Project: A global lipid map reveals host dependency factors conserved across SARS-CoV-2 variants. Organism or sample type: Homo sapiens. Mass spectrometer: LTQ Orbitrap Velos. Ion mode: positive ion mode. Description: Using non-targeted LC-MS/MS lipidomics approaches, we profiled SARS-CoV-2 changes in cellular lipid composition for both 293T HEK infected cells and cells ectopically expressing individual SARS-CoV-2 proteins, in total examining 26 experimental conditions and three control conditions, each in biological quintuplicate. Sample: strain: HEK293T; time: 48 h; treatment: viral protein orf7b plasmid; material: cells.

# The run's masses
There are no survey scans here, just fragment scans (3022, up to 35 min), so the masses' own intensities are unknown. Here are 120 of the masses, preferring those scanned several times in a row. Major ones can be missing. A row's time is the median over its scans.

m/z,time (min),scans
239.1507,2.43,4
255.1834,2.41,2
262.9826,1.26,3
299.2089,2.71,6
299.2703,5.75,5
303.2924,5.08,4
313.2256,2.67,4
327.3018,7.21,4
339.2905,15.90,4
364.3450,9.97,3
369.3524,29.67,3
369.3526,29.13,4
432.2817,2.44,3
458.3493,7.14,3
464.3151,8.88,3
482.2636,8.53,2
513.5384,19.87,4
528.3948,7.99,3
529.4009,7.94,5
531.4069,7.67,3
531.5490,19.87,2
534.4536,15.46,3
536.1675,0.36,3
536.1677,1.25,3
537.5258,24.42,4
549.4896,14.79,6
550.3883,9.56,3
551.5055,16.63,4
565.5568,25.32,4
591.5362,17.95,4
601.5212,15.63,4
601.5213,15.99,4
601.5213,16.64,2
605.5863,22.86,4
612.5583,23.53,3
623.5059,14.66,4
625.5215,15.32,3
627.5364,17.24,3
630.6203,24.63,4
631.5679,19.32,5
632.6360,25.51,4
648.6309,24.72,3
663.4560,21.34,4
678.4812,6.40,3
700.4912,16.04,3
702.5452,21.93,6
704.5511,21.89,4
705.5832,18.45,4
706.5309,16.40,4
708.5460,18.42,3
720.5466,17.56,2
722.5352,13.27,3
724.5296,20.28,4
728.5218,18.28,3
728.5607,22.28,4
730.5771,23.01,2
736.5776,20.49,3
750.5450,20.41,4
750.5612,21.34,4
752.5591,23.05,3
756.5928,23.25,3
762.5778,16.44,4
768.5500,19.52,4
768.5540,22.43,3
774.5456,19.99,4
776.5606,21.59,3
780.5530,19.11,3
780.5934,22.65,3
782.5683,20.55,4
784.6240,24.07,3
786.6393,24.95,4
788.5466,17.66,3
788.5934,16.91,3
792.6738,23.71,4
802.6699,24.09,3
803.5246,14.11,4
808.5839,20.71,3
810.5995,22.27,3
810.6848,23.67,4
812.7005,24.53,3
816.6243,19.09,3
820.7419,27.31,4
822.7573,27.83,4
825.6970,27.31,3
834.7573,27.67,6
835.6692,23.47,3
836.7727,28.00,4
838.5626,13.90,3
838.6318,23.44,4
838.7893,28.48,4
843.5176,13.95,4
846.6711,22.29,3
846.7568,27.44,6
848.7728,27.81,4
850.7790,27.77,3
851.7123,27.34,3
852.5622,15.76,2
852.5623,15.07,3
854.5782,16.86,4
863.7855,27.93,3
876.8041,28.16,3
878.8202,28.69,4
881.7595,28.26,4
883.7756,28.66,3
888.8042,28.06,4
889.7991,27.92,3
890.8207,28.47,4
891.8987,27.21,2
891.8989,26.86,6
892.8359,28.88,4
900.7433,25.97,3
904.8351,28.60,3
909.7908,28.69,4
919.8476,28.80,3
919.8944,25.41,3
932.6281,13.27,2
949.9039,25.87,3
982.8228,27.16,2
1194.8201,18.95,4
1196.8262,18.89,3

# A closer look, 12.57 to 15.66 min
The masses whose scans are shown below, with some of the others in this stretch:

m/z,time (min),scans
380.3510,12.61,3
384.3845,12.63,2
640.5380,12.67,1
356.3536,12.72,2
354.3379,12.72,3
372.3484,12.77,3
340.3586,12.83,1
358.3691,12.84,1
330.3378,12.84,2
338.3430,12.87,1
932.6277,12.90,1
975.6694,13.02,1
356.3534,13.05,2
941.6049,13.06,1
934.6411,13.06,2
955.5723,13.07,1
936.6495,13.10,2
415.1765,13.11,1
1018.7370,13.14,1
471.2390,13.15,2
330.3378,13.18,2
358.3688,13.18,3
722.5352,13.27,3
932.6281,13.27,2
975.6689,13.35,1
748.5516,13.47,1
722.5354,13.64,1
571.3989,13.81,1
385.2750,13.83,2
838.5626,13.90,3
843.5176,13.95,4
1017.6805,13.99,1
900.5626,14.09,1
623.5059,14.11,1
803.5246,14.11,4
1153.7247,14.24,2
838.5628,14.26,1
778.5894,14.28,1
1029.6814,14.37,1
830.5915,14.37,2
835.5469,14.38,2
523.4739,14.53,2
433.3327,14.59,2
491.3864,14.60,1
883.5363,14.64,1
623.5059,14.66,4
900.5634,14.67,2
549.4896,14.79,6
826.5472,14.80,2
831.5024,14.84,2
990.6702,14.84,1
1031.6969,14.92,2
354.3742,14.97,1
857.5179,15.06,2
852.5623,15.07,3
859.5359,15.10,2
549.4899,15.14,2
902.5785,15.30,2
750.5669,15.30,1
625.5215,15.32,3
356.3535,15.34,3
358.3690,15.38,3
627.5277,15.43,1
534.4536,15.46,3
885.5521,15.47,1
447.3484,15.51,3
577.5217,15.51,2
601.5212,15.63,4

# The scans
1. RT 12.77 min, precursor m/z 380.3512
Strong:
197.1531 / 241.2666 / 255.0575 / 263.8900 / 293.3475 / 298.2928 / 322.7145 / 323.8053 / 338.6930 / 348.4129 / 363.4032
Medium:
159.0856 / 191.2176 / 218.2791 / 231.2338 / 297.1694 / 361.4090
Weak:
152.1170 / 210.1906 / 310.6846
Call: Tentative composition C22H47NNaO2+. This ion alone may not settle the call. Much of the strong signal is not assigned to this ion.

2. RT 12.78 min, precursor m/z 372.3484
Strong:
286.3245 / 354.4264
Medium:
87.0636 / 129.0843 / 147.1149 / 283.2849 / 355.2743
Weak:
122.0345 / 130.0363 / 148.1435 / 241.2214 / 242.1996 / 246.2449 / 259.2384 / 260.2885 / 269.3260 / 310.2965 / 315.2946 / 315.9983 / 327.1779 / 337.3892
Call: Tentative composition C22H46NO3+. Much of the strong signal is not assigned to this ion.

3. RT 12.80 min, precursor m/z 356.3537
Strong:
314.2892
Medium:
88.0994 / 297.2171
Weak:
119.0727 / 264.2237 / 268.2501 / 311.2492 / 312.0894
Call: Tentative composition C22H46NO2+. Much of the strong signal is not assigned to this ion.

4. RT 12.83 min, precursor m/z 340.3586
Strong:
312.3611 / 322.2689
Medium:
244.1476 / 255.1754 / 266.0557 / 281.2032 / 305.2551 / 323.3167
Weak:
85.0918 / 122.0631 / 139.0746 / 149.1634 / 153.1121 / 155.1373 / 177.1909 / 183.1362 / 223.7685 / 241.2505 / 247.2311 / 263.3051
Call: Tentative composition C22H46NO+. This ion alone may not settle the call. Much of the strong signal is not assigned to this ion.

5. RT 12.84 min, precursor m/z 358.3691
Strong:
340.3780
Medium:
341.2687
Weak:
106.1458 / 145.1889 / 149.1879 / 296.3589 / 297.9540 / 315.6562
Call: Tentative composition C22H48NO2+. Much of the strong signal is not assigned to this ion.

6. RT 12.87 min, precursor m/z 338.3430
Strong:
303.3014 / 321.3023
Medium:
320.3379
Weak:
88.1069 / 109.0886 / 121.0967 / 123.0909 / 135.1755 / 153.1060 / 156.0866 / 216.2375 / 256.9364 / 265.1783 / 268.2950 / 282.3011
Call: Tentative composition C22H44NO+.

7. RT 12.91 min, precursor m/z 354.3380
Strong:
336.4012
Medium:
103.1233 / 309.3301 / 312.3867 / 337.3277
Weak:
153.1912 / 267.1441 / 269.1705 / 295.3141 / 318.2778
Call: Tentative composition C22H44NO2+. This scan alone may not settle the call. Much of the strong signal is not assigned to this ion.

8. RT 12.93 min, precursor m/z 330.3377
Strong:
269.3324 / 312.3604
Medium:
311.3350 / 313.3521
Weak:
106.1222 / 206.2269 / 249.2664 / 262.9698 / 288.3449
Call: Tentative composition C20H44NO2+. Much of the strong signal is not assigned to this ion.

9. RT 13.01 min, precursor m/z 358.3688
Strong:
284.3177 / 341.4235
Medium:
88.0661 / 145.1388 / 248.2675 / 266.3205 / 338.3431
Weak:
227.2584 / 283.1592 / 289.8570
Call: Tentative composition C22H48NO2+. Much of the strong signal is not assigned to this ion.

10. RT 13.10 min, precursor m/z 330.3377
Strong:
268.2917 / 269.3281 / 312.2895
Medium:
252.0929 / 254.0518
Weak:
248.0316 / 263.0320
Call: Tentative composition C20H44NO2+. This scan alone may not settle the call. Much of the strong signal is not assigned to this ion.

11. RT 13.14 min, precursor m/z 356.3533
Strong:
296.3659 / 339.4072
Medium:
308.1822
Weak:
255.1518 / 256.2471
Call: Composition C22H46NO2+; not identified further. Much of the strong signal is not assigned to this ion.

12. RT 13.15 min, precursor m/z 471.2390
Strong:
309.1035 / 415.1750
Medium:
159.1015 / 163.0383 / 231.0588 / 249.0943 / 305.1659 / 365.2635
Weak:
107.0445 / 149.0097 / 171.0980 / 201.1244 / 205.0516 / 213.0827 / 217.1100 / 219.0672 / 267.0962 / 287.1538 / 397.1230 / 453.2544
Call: Composition C27H35O7+; not identified further. This scan alone may not settle the call.

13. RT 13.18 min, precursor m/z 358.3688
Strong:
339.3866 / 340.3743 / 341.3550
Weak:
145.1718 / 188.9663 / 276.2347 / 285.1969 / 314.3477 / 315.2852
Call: Tentative composition C22H48NO2+. Much of the strong signal is not assigned to this ion.

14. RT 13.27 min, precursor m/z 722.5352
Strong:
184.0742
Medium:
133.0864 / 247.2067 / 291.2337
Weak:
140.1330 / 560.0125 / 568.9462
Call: Probably PS O-32:0, C38H76NO9P, as [M+H]+.
Peak formulas, by exact mass: 184.0742 C5H15NO4P+ | 247.2067 C17H27O+ | 291.2337 C19H31O2+

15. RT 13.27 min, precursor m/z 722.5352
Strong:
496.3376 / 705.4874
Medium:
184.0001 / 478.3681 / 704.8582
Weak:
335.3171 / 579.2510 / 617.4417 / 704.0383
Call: Tentative composition C38H77NO9P+. This scan alone may not settle the call.

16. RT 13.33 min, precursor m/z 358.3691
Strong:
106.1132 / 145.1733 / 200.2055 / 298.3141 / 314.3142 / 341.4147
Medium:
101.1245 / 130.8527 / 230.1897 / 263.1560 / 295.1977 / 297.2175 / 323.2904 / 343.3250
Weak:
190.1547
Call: Tentative composition C22H48NO2+.

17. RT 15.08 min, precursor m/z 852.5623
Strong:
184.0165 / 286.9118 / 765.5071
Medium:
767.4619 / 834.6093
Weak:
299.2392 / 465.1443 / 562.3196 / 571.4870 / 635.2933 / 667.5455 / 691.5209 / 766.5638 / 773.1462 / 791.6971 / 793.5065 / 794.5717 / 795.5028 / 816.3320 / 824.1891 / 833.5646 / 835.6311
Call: Tentative composition C43H83NO13P+. This ion alone may not settle the call.

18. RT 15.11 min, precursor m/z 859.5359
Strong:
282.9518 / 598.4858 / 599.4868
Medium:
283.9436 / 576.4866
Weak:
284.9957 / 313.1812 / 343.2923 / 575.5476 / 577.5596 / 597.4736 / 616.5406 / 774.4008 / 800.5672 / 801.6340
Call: Tentative composition C45H80O13P+. This scan alone may not settle the call.

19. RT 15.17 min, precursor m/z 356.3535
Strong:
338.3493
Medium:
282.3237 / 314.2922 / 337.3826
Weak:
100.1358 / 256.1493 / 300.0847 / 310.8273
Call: Tentative composition C22H46NO2+. Much of the strong signal is not assigned to this ion.

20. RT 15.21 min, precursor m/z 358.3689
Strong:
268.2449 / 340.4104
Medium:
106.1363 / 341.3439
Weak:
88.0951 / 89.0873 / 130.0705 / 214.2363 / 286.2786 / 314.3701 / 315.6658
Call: Composition C22H48NO2+; not identified further. Much of the strong signal is not assigned to this ion.

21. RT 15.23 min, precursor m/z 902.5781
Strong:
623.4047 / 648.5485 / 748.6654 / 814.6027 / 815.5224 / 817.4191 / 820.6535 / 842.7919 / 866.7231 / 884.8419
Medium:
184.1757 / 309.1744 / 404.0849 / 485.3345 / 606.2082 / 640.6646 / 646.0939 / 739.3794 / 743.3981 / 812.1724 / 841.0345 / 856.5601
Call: Tentative composition C47H85NO13P+. This scan alone may not settle the call.

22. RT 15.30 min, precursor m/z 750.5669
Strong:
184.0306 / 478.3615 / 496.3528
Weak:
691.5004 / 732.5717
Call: Tentative composition C40H81NO9P+. This scan alone may not settle the call.

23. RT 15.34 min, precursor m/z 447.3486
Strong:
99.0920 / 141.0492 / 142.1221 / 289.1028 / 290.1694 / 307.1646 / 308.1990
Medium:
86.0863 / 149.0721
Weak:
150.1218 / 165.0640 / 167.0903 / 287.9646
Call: Tentative composition C28H47O4+. This scan alone may not settle the call. Much of the strong signal is not assigned to this ion.

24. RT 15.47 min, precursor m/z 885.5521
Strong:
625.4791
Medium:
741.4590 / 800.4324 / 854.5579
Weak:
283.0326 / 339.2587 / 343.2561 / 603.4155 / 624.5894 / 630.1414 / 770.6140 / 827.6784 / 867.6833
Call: Tentative composition C47H82O13P+. This scan alone may not settle the call.

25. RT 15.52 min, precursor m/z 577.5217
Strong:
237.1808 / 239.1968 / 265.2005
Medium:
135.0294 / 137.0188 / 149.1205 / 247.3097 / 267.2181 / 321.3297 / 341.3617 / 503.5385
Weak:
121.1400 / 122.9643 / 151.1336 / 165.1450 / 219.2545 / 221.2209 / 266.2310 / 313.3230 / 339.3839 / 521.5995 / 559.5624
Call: Composition C37H69O4+; not identified further. This scan alone may not settle the call. Much of the strong signal is not assigned to this ion.

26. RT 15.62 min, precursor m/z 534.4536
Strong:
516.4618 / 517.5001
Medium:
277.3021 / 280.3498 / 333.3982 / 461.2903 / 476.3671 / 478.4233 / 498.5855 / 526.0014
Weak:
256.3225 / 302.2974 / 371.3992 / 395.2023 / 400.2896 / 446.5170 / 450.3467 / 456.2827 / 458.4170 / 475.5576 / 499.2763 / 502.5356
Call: Tentative composition C33H60NO4+. This scan alone may not settle the call. Much of the strong signal is not assigned to this ion.

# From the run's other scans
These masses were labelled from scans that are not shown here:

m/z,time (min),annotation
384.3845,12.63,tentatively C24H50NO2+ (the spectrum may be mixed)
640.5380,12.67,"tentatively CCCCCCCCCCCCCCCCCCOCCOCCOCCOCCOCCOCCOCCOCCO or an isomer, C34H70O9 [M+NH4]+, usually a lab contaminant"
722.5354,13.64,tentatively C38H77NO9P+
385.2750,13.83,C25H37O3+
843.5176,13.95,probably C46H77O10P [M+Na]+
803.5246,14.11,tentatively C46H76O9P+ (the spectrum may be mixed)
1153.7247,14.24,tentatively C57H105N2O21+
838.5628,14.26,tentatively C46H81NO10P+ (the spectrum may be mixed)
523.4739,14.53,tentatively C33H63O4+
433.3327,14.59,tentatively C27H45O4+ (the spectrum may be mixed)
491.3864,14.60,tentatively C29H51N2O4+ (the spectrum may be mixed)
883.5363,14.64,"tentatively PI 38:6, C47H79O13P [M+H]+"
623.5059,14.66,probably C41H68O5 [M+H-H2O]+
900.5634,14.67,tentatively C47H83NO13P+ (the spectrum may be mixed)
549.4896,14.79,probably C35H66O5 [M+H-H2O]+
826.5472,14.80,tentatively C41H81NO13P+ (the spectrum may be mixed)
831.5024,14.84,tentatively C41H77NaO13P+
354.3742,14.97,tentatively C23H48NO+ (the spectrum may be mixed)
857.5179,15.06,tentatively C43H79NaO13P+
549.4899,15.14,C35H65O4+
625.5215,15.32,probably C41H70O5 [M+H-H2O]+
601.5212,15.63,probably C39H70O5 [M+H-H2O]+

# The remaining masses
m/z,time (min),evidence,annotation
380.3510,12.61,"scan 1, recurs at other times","tentatively C22H47NNaO2+ (the spectrum may be mixed) (perhaps background, or a peak's tail)"
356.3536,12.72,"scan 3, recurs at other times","tentatively C22H46NO2+ (the spectrum may be mixed) (perhaps background, or a peak's tail)"
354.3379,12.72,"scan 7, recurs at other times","tentatively C22H44NO2+ (the spectrum may be mixed) (perhaps background, or a peak's tail)"
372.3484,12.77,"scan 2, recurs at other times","tentatively C22H46NO3+ (the spectrum may be mixed) (perhaps background, or a peak's tail)"
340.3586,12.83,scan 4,tentatively C22H46NO+ (the spectrum may be mixed)
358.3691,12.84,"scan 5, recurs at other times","tentatively C22H48NO2+ (the spectrum may be mixed) (perhaps background, or a peak's tail)"
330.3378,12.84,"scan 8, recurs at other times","tentatively C20H44NO2+ (the spectrum may be mixed) (perhaps background, or a peak's tail)"
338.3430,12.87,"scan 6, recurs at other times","tentatively C22H44NO+ (perhaps background, or a peak's tail)"
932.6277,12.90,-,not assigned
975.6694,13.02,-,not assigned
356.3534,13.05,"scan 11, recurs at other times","probably C22H46NO2+ (the spectrum may be mixed) (perhaps background, or a peak's tail)"
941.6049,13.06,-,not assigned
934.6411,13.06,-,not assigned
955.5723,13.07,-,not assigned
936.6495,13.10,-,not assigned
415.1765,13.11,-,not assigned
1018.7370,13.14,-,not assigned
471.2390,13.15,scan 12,probably C27H35O7+
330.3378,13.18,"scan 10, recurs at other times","tentatively C20H44NO2+ (the spectrum may be mixed) (perhaps background, or a peak's tail)"
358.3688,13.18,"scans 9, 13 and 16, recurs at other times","tentatively C22H48NO2+ (the spectrum may be mixed) (perhaps background, or a peak's tail)"
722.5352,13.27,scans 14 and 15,"likely PS O-32:0, C38H76NO9P [M+H]+"
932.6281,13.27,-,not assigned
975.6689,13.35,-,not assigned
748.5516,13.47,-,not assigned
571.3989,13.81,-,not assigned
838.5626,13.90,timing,probably [M+NH4]+ of the molecule that gives 843.5176 (C46H77O10P)
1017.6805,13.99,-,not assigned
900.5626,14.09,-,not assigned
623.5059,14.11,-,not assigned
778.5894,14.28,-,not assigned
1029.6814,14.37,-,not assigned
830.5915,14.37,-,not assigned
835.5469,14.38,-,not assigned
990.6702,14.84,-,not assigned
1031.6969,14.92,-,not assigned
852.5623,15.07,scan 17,tentatively C43H83NO13P+
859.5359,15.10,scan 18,tentatively C45H80O13P+
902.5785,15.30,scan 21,tentatively C47H85NO13P+
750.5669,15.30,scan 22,tentatively C40H81NO9P+
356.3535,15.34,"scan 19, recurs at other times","tentatively C22H46NO2+ (the spectrum may be mixed) (perhaps background, or a peak's tail)"
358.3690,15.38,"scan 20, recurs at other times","probably C22H48NO2+ (the spectrum may be mixed) (perhaps background, or a peak's tail)"
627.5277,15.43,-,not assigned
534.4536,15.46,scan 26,tentatively C33H60NO4+ (the spectrum may be mixed)
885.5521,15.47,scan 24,tentatively C47H82O13P+
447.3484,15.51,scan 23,tentatively C28H47O4+ (the spectrum may be mixed)
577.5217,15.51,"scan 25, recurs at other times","probably C37H69O4+ (the spectrum may be mixed) (perhaps background, or a peak's tail)"

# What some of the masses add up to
- At 13.95 min, 2 masses probably come from one molecule, C46H77O10P: 843.5176 [M+Na]+ and 838.5626 [M+NH4]+.